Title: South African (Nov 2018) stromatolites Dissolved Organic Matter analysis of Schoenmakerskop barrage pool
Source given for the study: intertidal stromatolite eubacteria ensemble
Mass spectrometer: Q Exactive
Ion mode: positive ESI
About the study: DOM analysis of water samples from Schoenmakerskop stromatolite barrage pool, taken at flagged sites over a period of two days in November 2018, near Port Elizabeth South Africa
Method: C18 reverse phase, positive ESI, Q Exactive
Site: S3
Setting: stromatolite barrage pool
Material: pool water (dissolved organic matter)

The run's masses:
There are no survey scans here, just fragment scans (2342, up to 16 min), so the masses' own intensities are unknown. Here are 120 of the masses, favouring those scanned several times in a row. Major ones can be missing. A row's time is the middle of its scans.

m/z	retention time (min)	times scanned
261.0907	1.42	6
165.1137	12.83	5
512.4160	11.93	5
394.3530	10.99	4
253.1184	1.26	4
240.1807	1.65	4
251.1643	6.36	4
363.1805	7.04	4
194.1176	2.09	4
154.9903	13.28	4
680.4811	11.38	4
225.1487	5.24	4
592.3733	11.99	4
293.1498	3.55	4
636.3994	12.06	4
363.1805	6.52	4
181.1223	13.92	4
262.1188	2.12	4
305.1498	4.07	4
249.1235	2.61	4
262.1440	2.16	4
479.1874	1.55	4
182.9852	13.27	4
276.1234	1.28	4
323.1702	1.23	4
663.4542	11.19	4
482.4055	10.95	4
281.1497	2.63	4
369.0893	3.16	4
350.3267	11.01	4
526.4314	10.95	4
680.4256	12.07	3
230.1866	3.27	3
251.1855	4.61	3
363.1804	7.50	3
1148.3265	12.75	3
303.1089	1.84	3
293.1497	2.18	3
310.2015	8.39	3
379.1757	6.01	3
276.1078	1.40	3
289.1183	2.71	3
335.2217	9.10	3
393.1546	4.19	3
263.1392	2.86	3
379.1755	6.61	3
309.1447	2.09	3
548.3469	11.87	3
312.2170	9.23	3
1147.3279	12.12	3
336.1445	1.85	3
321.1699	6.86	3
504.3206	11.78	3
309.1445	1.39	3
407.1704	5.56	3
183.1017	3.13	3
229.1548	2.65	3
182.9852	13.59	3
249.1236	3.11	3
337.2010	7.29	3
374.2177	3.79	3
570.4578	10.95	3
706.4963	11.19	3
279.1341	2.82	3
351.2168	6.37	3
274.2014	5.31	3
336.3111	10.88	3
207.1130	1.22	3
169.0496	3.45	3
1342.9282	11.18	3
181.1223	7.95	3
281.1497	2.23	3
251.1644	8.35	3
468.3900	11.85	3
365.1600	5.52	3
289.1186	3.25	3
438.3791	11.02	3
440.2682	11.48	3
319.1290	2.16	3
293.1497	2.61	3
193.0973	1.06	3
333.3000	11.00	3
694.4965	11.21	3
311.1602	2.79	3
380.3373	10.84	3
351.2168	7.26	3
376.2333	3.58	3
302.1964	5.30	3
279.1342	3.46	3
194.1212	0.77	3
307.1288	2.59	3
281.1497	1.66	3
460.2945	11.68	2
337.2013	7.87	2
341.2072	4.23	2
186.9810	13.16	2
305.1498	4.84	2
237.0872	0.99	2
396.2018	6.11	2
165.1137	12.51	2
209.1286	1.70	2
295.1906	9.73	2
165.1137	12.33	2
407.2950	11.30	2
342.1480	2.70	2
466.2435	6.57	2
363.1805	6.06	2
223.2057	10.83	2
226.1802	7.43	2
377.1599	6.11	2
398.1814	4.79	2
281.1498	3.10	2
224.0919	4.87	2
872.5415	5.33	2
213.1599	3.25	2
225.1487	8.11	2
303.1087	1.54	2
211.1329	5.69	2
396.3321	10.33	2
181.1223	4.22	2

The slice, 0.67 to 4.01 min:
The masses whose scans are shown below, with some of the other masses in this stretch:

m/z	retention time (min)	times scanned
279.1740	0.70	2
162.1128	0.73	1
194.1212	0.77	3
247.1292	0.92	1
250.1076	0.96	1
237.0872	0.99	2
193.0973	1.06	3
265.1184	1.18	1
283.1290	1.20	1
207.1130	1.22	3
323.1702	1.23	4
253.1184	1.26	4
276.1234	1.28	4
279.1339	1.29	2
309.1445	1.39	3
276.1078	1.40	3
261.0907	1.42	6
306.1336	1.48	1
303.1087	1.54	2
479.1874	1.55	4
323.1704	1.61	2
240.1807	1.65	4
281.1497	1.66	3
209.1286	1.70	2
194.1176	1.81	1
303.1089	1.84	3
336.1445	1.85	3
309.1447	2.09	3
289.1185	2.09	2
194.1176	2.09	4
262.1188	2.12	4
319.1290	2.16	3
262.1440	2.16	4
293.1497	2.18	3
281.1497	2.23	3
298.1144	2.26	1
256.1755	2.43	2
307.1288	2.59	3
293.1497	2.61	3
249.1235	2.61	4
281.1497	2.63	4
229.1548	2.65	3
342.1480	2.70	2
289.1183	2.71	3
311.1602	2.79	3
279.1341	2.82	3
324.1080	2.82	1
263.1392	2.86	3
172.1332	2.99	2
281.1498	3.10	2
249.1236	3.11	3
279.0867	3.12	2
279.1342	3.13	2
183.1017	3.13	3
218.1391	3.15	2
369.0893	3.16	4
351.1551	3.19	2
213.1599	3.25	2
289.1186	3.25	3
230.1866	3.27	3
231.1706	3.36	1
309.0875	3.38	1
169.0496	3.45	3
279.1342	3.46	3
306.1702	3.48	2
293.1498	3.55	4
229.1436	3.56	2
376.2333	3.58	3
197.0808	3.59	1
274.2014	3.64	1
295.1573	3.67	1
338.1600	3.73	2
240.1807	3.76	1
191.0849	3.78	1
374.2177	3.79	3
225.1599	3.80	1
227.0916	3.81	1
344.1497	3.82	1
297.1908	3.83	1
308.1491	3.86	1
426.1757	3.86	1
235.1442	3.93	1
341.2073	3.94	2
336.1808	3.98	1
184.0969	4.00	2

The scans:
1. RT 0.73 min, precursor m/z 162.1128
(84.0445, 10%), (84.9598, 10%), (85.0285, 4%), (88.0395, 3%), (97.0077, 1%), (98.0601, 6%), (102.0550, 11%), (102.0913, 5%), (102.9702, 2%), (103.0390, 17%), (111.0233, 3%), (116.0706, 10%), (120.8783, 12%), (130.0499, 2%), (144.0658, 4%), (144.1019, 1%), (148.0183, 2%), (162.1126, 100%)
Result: Tentative composition C7H16NO3+. (p = 0.78).
Annotated peaks: 162.1126 C7H16NO3+ (precursor); 144.1019 C7H14NO2+ loss of H2O; 116.0706 C5H10NO2+ loss of C2H6O; 103.0390 C4H7O3+ loss of C3H9N; 102.0913 C5H12NO+ loss of C2H4O2; 102.0550 C4H8NO2+ loss of C3H8O; 98.0601 C5H8NO+; 88.0395 C3H6NO2+ loss of C4H10O; 85.0285 C4H5O2+; 84.0445 C4H6NO+

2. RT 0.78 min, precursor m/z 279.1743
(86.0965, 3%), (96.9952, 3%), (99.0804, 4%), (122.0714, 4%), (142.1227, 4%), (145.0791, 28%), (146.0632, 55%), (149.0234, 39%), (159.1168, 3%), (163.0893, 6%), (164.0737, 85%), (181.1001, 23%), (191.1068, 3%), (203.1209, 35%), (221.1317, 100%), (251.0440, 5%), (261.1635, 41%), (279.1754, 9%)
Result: Tentative composition C12H27N2O3S+. (p = 0.77).
Annotated peaks: 279.1754 C12H27N2O3S+ (precursor); 261.1635 C12H25N2O2S+ loss of H2O; 221.1317 C9H21N2O2S+ loss of C3H6O; 203.1209 C9H19N2OS+ loss of C3H8O2; 181.1001 C6H17N2O2S+ loss of C6H10O; 164.0737 C6H14NO2S+ loss of C6H13NO; 163.0893 C6H15N2OS+ loss of C6H12O2; 146.0632 C6H12NOS+ loss of C6H15NO2; 145.0791 C6H13N2S+ loss of C6H14O3; 142.1227 C8H16NO+ loss of C4H11NO2S; 99.0804 C6H11O+ loss of C6H16N2O2S

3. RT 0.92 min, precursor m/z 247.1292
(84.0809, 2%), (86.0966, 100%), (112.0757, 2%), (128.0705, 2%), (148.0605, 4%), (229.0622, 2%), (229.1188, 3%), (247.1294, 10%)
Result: Likely formula C10H18N2O5 ([M+H]+, ion C10H19N2O5+). (p = 0.97). Likely class: Carboxylic acids and derivatives.
Annotated peaks: 247.1294 C10H19N2O5+ (precursor); 148.0605 C5H10NO4+ loss of C5H9NO; 86.0966 C5H12N+ loss of C5H7NO5
Chance of each structure for C10H18N2O5 [M+H]+: Leu-Asp, CC(C)CC(N)C(=O)NC(CC(=O)O)C(=O)O: 6%; Ile-Asp, CCC(C)C(N)C(=O)NC(CC(=O)O)C(=O)O: 5%; other: 89%

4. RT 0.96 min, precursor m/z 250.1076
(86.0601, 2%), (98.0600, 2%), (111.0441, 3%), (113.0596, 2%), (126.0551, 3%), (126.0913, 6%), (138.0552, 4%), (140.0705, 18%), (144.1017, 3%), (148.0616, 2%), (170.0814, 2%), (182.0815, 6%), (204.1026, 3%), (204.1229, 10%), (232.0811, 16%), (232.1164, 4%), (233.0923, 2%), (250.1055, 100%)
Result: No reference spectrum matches. No formula scored well. Precursor loses CH2O2 to 204.1026. Fragments with one fitting formula: 170.0814 C8H12NO3+, 148.0616 C6H6N5+, 144.1017 C7H14NO2+, 140.0705 C7H10NO2+, 138.0552 C7H8NO2+, 126.0913 C7H12NO+, 126.0551 C6H8NO2+, 113.0596 C6H9O2+, 111.0441 C6H7O2+, 98.0600 C5H8NO+, 86.0601 C4H8NO+.

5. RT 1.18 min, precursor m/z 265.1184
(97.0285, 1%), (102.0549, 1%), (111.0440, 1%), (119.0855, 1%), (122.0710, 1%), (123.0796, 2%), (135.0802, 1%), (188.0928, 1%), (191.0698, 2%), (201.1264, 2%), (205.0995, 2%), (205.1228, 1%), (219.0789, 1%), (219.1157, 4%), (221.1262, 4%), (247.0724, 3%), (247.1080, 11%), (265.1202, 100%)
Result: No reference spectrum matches. No formula scored well. Precursor loses H2O to 247.1080. Fragments with one fitting formula: 135.0802 C9H11O+, 122.0710 C6H8N3+, 119.0855 C9H11+, 111.0440 C6H7O2+, 102.0549 C4H8NO2+, 97.0285 C5H5O2+.

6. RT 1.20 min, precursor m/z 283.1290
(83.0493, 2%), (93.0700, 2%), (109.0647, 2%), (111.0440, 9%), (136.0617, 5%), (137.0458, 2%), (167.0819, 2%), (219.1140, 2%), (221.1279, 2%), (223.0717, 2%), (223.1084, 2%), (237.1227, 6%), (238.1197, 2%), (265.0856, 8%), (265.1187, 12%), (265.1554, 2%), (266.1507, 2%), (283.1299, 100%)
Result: Likely formula C13H18N2O5 ([M+H]+, ion C13H19N2O5+). (p = 0.81).
Annotated peaks: 283.1299 C13H19N2O5+ (precursor); 265.1187 C13H17N2O4+ loss of H2O; 237.1227 C12H17N2O3+ loss of CH2O2; 223.1084 C11H15N2O3+ loss of C2H4O2; 223.0717 C10H11N2O4+ loss of C3H8O; 221.1279 C12H17N2O2+ loss of CH2O3; 167.0819 C8H11N2O2+ loss of C5H8O3; 111.0440 C6H7O2+ loss of C7H12N2O3; 109.0647 C7H9O+ loss of C6H10N2O4; 93.0700 C7H9+ loss of C6H10N2O5; 83.0493 C5H7O+

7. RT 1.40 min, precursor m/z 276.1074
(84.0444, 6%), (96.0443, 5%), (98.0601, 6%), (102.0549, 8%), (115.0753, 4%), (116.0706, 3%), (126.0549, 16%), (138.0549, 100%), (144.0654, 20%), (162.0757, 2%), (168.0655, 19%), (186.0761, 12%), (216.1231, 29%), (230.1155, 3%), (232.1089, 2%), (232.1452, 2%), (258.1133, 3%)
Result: [M+H-H2O]+ of C11H19NO8, probably N-Acetylmuramic Acid, CC(=O)NC1C(O)OC(CO)C(O)C1OC(C)C(=O)O. (p = 0.75). Likely class: Organooxygen compounds.
Annotated peaks: 186.0761 C8H12NO4+ loss of C3H6O3; 168.0655 C8H10NO3+ loss of C3H8O4; 144.0654 C6H10NO3+ loss of C5H8O4; 138.0549 C7H8NO2+ loss of C4H10O5; 126.0549 C6H8NO2+ loss of C5H10O5; 115.0753 C6H11O2+ loss of C5H7NO5; 102.0549 C4H8NO2+ loss of C7H10O5; 98.0601 C5H8NO+ loss of C6H10O6; 96.0443 C5H6NO+ loss of C6H12O6; 84.0444 C4H6NO+ loss of C7H12O6
Chance of each structure: N-Acetylmuramic Acid, CC(=O)NC1C(O)OC(CO)C(O)C1OC(C)C(=O)O as [M+H-H2O]+: 75%; CC(O)=NC1C2OCC(O2)C(O)C1OC(C)C(=O)O as [M+H]+: 13%; other: 12%

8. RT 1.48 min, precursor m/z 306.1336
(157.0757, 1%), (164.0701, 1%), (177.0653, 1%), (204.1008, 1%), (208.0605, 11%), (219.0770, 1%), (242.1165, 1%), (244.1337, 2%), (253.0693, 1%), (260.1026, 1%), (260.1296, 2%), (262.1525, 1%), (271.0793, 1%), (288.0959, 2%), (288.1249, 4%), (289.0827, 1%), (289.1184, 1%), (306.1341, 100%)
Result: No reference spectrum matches. No formula scored well. Fragments with one fitting formula: 157.0757 C10H9N2+.

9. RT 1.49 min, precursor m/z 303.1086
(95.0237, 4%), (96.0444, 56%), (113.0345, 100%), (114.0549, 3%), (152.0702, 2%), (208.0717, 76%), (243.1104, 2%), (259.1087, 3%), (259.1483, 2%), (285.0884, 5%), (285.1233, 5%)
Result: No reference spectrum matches. Formula candidates: C14H15N4O4+, score 0.35. Fragments with one fitting formula: 113.0345 C4H5N2O2+, 96.0444 C5H6NO+.

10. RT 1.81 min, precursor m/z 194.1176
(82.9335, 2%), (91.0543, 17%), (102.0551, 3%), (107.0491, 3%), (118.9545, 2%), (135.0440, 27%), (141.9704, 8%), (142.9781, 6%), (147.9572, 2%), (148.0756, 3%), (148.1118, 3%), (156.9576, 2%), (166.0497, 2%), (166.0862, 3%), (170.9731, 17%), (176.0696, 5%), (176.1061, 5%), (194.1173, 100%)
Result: Likely formula C11H15NO2 ([M+H]+, ion C11H16NO2+). (p = 0.80).
Annotated peaks: 194.1173 C11H16NO2+ (precursor); 176.1061 C11H14NO+ loss of H2O; 166.0862 C9H12NO2+ loss of C2H4; 148.1118 C10H14N+ loss of CH2O2; 148.0756 C9H10NO+ loss of C2H6O; 135.0440 C8H7O2+ loss of C3H9N; 107.0491 C7H7O+ loss of C4H9NO; 102.0551 C4H8NO2+ loss of C7H8; 91.0543 C7H7+ loss of C4H9NO2

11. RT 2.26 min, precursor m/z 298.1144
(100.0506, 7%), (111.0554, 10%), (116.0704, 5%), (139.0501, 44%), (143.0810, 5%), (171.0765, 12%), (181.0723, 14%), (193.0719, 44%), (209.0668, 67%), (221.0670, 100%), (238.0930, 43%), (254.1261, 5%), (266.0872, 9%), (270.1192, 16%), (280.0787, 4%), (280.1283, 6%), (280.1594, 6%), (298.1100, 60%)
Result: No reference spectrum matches. Formula candidates: C11H16N5O5+, score 0.89. Top candidate: [M+H]+ of C11H15N5O5. If C11H16N5O5+: peaks explained: 270.1192 C10H16N5O4+, 238.0930 C9H12N5O3+, 221.0670 C9H9N4O3+, 209.0668 C8H9N4O3+, 193.0719 C8H9N4O2+, 181.0723 C7H9N4O2+, 171.0765 C7H11N2O3+, 143.0810 C6H11N2O2+, 139.0501 C6H7N2O2+, 116.0704 C5H10NO2+, 111.0554 C5H7N2O+, 100.0506 C3H6N3O+. Precursor loses CO to 270.1192, C2H4O2 to 238.0930.

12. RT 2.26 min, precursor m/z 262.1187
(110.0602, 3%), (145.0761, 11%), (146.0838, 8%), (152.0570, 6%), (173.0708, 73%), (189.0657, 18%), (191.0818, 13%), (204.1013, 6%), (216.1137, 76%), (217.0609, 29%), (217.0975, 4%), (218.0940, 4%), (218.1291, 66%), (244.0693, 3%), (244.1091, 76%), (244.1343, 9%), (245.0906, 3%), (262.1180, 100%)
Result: Likely formula C13H15N3O3 ([M+H]+, ion C13H16N3O3+). (p = 0.80).
Annotated peaks: 262.1180 C13H16N3O3+ (precursor); 218.1291 C12H16N3O+ loss of CO2; 217.0975 C12H13N2O2+ loss of CH3NO; 217.0609 C11H9N2O3+ loss of C2H7N; 216.1137 C12H14N3O+ loss of CH2O2; 204.1013 C12H14NO2+ loss of CH2N2O; 191.0818 C10H11N2O2+ loss of C3H5NO; 189.0657 C10H9N2O2+ loss of C3H7NO; 173.0708 C10H9N2O+ loss of C3H7NO2; 146.0838 C9H10N2+•; 145.0761 C9H9N2+ loss of C4H7NO3; 110.0602 C6H8NO+ loss of C7H8N2O2

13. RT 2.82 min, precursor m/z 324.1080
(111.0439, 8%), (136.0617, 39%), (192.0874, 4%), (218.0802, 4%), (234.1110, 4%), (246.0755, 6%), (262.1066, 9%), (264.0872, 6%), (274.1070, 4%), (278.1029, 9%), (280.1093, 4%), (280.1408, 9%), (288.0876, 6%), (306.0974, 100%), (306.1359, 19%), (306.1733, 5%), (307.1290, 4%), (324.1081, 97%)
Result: Likely formula C15H17NO7 ([M+H]+, ion C15H18NO7+). (p = 0.81).
Annotated peaks: 324.1081 C15H18NO7+ (precursor); 306.0974 C15H16NO6+ loss of H2O; 288.0876 C15H14NO5+ loss of 2 H2O; 278.1029 C14H16NO5+ loss of CH2O2; 264.0872 C13H14NO5+ loss of C2H4O2; 262.1066 C14H16NO4+ loss of CH2O3; 246.0755 C13H12NO4+ loss of C2H6O3; 218.0802 C12H12NO3+ loss of C3H6O4; 192.0874 C7H14NO5+ loss of C8H4O2; 111.0439 C6H7O2+

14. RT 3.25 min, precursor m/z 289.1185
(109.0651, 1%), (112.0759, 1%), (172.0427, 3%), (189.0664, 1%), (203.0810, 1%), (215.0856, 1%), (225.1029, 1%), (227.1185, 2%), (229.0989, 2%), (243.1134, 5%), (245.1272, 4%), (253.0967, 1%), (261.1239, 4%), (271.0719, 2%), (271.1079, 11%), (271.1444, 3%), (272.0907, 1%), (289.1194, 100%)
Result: Likely formula C15H16N2O4 ([M+H]+, ion C15H17N2O4+). (p = 0.77).
Annotated peaks: 289.1194 C15H17N2O4+ (precursor); 272.0907 C15H14NO4+ loss of NH3; 271.1079 C15H15N2O3+ loss of H2O; 261.1239 C14H17N2O3+ loss of CO; 253.0967 C15H13N2O2+ loss of 2 H2O; 243.1134 C14H15N2O2+ loss of CH2O2; 227.1185 C14H15N2O+ loss of CH2O3; 225.1029 C14H13N2O+ loss of CH2O2 + H2O; 203.0810 C11H11N2O2+ loss of C4H6O2; 189.0664 C10H9N2O2+ loss of C5H8O2; 112.0759 C6H10NO+ loss of C9H7NO3; 109.0651 C7H9O+ loss of C8H8N2O3
Chance of each structure for C15H16N2O4 [M+H]+: Apaziquone, Cn1c(C=CCO)c(CO)c2c1C(=O)C=C(N1CC1)C2=O: 30%; other: 70%

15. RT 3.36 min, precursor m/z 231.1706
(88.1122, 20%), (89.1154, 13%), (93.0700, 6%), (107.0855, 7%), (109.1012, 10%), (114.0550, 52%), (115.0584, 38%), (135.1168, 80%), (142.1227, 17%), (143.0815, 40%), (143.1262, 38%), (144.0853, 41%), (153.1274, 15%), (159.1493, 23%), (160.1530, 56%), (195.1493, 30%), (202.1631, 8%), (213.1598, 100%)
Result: Likely formula C11H22N2O3 ([M+H]+, ion C11H23N2O3+). (p = 0.81).
Annotated peaks: 213.1598 C11H21N2O2+ loss of H2O; 195.1493 C11H19N2O+ loss of 2 H2O; 159.1493 C8H19N2O+ loss of C3H4O2; 153.1274 C10H17O+ loss of CH6N2O2; 143.0815 C6H11N2O2+ loss of C5H12O; 142.1227 C8H16NO+ loss of C3H7NO2; 135.1168 C10H15+; 114.0550 C5H8NO2+ loss of C6H15NO; 109.1012 C8H13+ loss of C3H10N2O3; 107.0855 C8H11+; 93.0700 C7H9+; 88.1122 C5H14N+ loss of C6H9NO3

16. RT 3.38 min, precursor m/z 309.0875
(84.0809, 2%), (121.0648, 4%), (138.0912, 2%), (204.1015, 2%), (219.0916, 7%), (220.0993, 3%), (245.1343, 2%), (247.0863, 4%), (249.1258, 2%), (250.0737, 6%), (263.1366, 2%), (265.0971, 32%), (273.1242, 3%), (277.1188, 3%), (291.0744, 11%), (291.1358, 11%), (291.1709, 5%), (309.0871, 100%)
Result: Likely formula C17H12N2O4 ([M+H]+, ion C17H13N2O4+). (p = 0.80).
Annotated peaks: 309.0871 C17H13N2O4+ (precursor); 265.0971 C16H13N2O2+ loss of CO2; 250.0737 C15H10N2O2+•; 247.0863 C16H11N2O+ loss of CH2O3; 219.0916 C15H11N2+ loss of C2H2O4

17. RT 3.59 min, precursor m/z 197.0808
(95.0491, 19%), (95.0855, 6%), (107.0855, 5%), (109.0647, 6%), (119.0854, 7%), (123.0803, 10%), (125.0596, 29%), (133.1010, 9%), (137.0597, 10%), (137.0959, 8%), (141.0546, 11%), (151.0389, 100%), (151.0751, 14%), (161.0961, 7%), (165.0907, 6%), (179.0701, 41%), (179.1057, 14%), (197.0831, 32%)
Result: Tentatively beta-Hydroxypropiovanillone, COc1cc(C(=O)CCO)ccc1O (C10H12O4, [M+H]+). (p = 0.55). Likely class: Organooxygen compounds.
Annotated peaks: 197.0831 C10H13O4+ (precursor); 179.0701 C10H11O3+ loss of H2O; 151.0751 C9H11O2+ loss of CH2O2; 151.0389 C8H7O3+ loss of C2H6O; 141.0546 C7H9O3+ loss of C3H4O; 137.0597 C8H9O2+ loss of C2H4O2; 125.0596 C7H9O2+ loss of C3H4O2; 123.0803 C8H11O+ loss of C2H2O3; 119.0854 C9H11+ loss of CH2O4; 109.0647 C7H9O+ loss of C3H4O3; 107.0855 C8H11+ loss of C2H2O4; 95.0855 C7H11+ loss of C3H2O4; 95.0491 C6H7O+ loss of C4H6O3
Chance of each structure for C10H12O4 [M+H]+: beta-Hydroxypropiovanillone, COc1cc(C(=O)CCO)ccc1O: 55%; 3-hydroxy-1-(3-hydroxy-4-methoxyphenyl)propan-1-one, COc1ccc(C(=O)CCO)cc1O: 3%; other: 42%

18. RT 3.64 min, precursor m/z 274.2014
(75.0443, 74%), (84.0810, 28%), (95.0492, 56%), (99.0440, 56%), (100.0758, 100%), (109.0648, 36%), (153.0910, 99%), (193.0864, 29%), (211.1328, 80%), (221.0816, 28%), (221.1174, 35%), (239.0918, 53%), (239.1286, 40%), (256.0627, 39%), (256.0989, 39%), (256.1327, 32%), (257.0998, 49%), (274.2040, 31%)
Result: Tentative composition C14H28NO4+.

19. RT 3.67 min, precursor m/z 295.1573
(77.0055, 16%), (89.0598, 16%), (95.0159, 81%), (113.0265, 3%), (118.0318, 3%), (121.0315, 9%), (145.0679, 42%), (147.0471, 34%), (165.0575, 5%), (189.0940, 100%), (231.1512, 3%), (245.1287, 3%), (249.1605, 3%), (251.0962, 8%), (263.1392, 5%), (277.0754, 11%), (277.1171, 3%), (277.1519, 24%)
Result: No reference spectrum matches. Formula candidates: C13H27O5S+, score 0.66. Top candidate: [M+H]+ of C13H26O5S. If C13H27O5S+: fragments: 189.0940 C9H17O2S+, 165.0575 C6H13O3S+, 147.0471 C6H11O2S+, 145.0679 C7H13OS+, 121.0315 C4H9O2S+, 95.0159 C2H7O2S+, 89.0598 C4H9O2+, 77.0055 C2H5OS+.

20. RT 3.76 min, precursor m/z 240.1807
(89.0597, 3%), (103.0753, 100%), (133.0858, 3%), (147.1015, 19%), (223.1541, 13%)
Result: Tetraglyme, COCCOCCOCCOCCOC; C10H22O5, [M+NH4]+. No standard was run. (p = 0.97). Likely class: Organooxygen compounds.
Annotated peaks: 223.1541 C10H23O5+ loss of NH3; 147.1015 C7H15O3+ from *CCOCCOCCOC; 103.0753 C5H11O2+ from *CCOCCOC
Chance of each structure for C10H22O5 [M+NH4]+: Tetraglyme, COCCOCCOCCOCCOC: 97%; other: 3%

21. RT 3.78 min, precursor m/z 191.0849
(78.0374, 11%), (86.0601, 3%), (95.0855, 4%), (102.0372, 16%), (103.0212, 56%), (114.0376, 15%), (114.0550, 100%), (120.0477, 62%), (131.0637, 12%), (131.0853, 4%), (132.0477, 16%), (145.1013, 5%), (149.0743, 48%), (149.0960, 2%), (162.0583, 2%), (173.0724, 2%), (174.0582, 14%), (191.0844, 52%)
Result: Composition C7H15N2O2S+; not identified further. (p = 1.00). Likely class: Carboxylic acids and derivatives.
Annotated peaks: 191.0844 C7H15N2O2S+ (precursor); 174.0582 C7H12NO2S+ loss of NH3; 149.0743 C5H13N2OS+ loss of C2H2O; 132.0477 C5H10NOS+ loss of C2H5NO; 131.0637 C5H11N2S+ loss of C2H4O2; 120.0477 C4H10NOS+ loss of C3H5NO; 114.0550 C5H8NO2+ loss of C2H7NS; 114.0376 C5H8NS+ loss of C2H7NO2; 103.0212 C4H7OS+ loss of C3H8N2O; 102.0372 C4H8NS+ loss of C3H7NO2; 95.0855 C7H11+ loss of H4N2O2S; 78.0374 C2H8NS+ loss of C5H7NO2

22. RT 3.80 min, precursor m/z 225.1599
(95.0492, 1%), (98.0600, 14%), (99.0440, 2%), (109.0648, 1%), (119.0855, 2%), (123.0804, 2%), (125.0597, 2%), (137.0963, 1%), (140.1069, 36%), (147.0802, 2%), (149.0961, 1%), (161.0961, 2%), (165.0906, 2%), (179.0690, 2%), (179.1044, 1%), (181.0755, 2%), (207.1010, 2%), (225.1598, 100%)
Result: Likely formula C12H20N2O2 ([M+H]+, ion C12H21N2O2+). (p = 0.82).
Annotated peaks: 225.1598 C12H21N2O2+ (precursor); 165.0906 C10H13O2+ loss of C2H8N2; 161.0961 C11H13O+; 147.0802 C10H11O+; 140.1069 C8H14NO+ loss of C4H7NO; 125.0597 C7H9O2+ loss of C5H12N2; 123.0804 C8H11O+ loss of C4H10N2O; 119.0855 C9H11+ loss of C3H10N2O2; 99.0440 C5H7O2+ loss of C7H14N2; 98.0600 C5H8NO+ loss of C7H13NO
Chance of each structure for C12H20N2O2 [M+H]+: 1-[4-(2-oxopyrrolidin-1-yl)butyl]pyrrolidin-2-one, O=C1CCCN1CCCCN1CCCC1=O: 11%; N-[4-[[(E)-but-2-enoyl]amino]butyl]but-2-enamide, CC=CC(=O)NCCCCNC(=O)C=CC: 6%; other: 83%

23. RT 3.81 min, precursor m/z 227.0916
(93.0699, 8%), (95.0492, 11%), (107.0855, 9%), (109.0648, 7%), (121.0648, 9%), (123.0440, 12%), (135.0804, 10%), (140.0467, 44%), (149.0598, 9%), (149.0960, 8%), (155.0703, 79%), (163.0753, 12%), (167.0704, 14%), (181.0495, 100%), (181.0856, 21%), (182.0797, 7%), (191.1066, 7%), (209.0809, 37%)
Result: Likely formula C11H14O5 ([M+H]+, ion C11H15O5+). (p = 0.95). Likely class: Organooxygen compounds.
Annotated peaks: 209.0809 C11H13O4+ loss of H2O; 181.0856 C10H13O3+ loss of CH2O2; 181.0495 C9H9O4+ loss of C2H6O; 167.0704 C9H11O3+ loss of C2H4O2; 163.0753 C10H11O2+ loss of CH2O2 + H2O; 155.0703 C8H11O3+ loss of C3H4O2; 149.0960 C10H13O+ loss of CH2O4; 149.0598 C9H9O2+ loss of C2H6O3; 140.0467 C7H8O3+•; 135.0804 C9H11O+ loss of C2H4O4; 123.0440 C7H7O2+ loss of C4H8O3; 121.0648 C8H9O+ loss of C3H6O4; 109.0648 C7H9O+ loss of C4H6O4; 107.0855 C8H11+ loss of C3H4O5; 95.0492 C6H7O+ loss of C5H8O4; 93.0699 C7H9+ loss of C4H6O5
Chance of each structure for C11H14O5 [M+H]+: COc1cc(C(=O)CCO)cc(OC)c1O: 40%; other: 60%

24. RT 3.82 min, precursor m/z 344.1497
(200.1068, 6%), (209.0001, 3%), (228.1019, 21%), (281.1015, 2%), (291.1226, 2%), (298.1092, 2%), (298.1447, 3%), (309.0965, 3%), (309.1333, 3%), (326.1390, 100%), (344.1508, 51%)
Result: Tentative composition C19H22NO5+. (p = 0.53).
Annotated peaks: 344.1508 C19H22NO5+ (precursor); 326.1390 C19H20NO4+ loss of H2O; 228.1019 C14H14NO2+ loss of C5H8O3; 200.1068 C13H14NO+ loss of C6H8O4

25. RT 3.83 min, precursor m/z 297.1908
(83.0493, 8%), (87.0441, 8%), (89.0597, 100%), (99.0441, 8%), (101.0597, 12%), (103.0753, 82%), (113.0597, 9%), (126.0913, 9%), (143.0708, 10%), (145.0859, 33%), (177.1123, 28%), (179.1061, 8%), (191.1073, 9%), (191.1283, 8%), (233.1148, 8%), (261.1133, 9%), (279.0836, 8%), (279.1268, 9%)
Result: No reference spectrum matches. Formula candidates: C13H29O7+, score 0.62. Top candidate: [M+H]+ of C13H28O7. If C13H29O7+: peaks explained: 191.1283 C9H19O4+, 179.1061 C11H15O2+, 177.1123 C8H17O4+, 145.0859 C7H13O3+, 143.0708 C7H11O3+, 113.0597 C6H9O2+, 103.0753 C5H11O2+, 101.0597 C5H9O2+, 99.0441 C5H7O2+, 89.0597 C4H9O2+, 87.0441 C4H7O2+, 83.0493 C5H7O+.

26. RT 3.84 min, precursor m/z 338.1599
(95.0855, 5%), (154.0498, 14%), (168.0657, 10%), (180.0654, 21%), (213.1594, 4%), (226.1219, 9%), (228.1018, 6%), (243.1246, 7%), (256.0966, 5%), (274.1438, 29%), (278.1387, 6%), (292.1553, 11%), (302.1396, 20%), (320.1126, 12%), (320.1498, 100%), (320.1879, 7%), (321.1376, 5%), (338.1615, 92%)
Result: Likely formula C17H23NO6 ([M+H]+, ion C17H24NO6+). (p = 0.93).
Annotated peaks: 338.1615 C17H24NO6+ (precursor); 320.1498 C17H22NO5+ loss of H2O; 302.1396 C17H20NO4+ loss of 2 H2O; 278.1387 C15H20NO4+ loss of C2H4O2; 274.1438 C16H20NO3+ loss of CH2O2 + H2O; 256.0966 C15H14NO3+; 228.1018 C14H14NO2+; 226.1219 C15H16NO+; 180.0654 C9H10NO3+ loss of C8H14O3; 168.0657 C8H10NO3+ loss of C9H14O3; 154.0498 C7H8NO3+ loss of C10H16O3; 95.0855 C7H11+

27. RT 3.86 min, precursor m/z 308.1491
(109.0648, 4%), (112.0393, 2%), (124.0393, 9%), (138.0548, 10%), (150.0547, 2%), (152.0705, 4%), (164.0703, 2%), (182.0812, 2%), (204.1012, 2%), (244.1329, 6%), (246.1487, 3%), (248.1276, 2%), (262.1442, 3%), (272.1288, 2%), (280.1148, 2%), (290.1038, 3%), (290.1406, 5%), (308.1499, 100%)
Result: Likely formula C16H21NO5 ([M+H]+, ion C16H22NO5+). (p = 0.75).
Annotated peaks: 308.1499 C16H22NO5+ (precursor); 272.1288 C16H18NO3+ loss of 2 H2O; 262.1442 C15H20NO3+ loss of CH2O2; 248.1276 C14H18NO3+ loss of C2H4O2; 246.1487 C15H20NO2+ loss of CH2O3; 244.1329 C15H18NO2+ loss of CH2O2 + H2O; 204.1012 C12H14NO2+ loss of C4H8O3; 182.0812 C9H12NO3+ loss of C7H10O2; 164.0703 C9H10NO2+ loss of C7H12O3; 152.0705 C8H10NO2+ loss of C8H12O3; 150.0547 C8H8NO2+ loss of C8H14O3; 138.0548 C7H8NO2+ loss of C9H14O3; 124.0393 C6H6NO2+ loss of C10H16O3; 112.0393 C5H6NO2+ loss of C11H16O3; 109.0648 C7H9O+ loss of C9H13NO4

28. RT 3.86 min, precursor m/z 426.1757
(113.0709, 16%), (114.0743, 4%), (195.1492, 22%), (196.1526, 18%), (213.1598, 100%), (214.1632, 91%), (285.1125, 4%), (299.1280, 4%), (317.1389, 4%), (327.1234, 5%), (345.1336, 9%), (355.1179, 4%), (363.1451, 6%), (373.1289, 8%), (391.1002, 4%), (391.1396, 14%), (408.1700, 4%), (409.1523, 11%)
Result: Tentative composition C20H28NO9+. A better scan would help confirm this. Some main peaks are unassigned, so the spectrum may be mixed.

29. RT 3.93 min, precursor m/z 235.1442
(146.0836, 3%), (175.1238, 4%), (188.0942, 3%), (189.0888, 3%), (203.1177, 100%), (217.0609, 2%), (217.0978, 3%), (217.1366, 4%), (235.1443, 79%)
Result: Likely formula C13H18N2O2 ([M+H]+, ion C13H19N2O2+). (p = 0.72).
Annotated peaks: 235.1443 C13H19N2O2+ (precursor); 203.1177 C12H15N2O+ loss of CH4O; 175.1238 C11H15N2+ loss of C2H4O2

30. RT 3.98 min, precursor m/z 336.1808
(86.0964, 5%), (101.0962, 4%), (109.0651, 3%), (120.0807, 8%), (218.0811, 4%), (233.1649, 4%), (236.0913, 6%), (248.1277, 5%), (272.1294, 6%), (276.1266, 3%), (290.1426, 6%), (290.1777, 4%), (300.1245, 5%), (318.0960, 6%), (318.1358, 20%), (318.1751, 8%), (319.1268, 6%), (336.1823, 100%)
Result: Likely formula C18H25NO5 ([M+H]+, ion C18H26NO5+).

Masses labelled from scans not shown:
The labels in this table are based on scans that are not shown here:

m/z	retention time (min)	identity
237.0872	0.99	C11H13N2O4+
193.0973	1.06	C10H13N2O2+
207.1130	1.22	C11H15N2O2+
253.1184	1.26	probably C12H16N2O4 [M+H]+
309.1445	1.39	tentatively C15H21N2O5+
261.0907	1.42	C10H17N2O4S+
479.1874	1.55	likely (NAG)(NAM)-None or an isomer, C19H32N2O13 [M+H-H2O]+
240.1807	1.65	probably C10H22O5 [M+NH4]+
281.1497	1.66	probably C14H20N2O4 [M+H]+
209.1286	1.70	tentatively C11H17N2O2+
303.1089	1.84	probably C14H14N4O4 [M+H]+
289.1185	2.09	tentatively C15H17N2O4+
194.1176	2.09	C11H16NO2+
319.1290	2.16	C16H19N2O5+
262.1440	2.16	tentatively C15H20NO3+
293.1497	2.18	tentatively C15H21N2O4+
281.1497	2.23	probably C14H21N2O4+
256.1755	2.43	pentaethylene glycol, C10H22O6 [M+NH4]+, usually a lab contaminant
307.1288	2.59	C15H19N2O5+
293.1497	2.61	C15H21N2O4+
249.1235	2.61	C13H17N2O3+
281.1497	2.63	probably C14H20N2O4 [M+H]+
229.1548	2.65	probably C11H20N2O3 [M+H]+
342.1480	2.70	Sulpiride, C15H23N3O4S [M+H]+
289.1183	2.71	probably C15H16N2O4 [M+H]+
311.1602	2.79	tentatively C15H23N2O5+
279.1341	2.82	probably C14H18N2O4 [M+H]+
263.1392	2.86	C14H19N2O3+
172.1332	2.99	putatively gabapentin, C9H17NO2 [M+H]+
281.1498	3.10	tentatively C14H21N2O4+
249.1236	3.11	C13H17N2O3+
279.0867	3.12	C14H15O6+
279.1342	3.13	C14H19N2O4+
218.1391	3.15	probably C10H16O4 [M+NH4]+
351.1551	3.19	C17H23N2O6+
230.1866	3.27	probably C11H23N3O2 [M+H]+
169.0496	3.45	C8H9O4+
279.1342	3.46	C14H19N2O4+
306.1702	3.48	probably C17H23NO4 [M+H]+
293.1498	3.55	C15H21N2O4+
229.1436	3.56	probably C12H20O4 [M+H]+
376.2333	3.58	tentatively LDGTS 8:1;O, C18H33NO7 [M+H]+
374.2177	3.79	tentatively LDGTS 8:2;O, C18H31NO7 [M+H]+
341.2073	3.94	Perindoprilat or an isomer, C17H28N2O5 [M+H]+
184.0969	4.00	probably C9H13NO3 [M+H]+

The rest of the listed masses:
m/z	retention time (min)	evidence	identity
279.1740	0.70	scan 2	tentatively C12H27N2O3S+
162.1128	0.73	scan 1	tentatively C7H16NO3+
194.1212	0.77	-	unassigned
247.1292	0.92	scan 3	probably C10H18N2O5 [M+H]+
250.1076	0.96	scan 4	unassigned
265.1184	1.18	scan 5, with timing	probably [M+H-H2O]+ of the molecule that gives 283.1290 (C13H18N2O5)
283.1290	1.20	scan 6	probably C13H18N2O5 [M+H]+
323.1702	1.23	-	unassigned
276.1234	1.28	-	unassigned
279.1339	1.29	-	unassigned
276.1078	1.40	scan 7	likely N-Acetylmuramic Acid, C11H19NO8 [M+H-H2O]+
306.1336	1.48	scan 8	unassigned
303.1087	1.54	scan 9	unassigned
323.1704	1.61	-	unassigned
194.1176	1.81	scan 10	probably C11H15NO2 [M+H]+
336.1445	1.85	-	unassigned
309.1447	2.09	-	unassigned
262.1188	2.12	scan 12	probably C13H15N3O3 [M+H]+
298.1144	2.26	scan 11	unassigned
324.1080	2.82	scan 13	probably C15H17NO7 [M+H]+
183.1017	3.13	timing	probably [M+H-H2O]+ of the molecule that gives 218.1391 (C10H16O4)
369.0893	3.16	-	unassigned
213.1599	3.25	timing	probably [M+H-NH3]+ of the molecule that gives 230.1866 (C11H23N3O2)
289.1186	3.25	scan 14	probably C15H16N2O4 [M+H]+
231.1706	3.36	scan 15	probably C11H22N2O3 [M+H]+
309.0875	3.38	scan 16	probably C17H12N2O4 [M+H]+
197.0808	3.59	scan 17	tentatively beta-Hydroxypropiovanillone, C10H12O4 [M+H]+
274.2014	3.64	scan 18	tentatively C14H28NO4+
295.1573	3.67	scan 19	unassigned
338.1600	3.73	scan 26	probably C17H23NO6 [M+H]+
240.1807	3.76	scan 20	Tetraglyme, C10H22O5 [M+NH4]+, usually a lab contaminant
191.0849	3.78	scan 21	C7H15N2O2S+
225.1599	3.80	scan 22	probably C12H20N2O2 [M+H]+
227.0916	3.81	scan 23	probably C11H14O5 [M+H]+
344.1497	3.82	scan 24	tentatively C19H22NO5+
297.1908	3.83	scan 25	unassigned
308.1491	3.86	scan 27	probably C16H21NO5 [M+H]+
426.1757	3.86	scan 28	tentatively C20H28NO9+ (the spectrum may be mixed)
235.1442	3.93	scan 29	probably C13H18N2O2 [M+H]+
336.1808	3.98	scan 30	probably C18H25NO5 [M+H]+

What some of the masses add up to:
- At 1.20 min, 2 masses probably come from one molecule, C13H18N2O5: 283.1290 [M+H]+ and 265.1184 [M+H-H2O]+.
- At 3.15 min, 2 masses probably come from one molecule, C10H16O4: 218.1391 [M+NH4]+ and 183.1017 [M+H-H2O]+.
- At 3.27 min, 2 masses probably come from one molecule, C11H23N3O2: 230.1866 [M+H]+ and 213.1599 [M+H-NH3]+.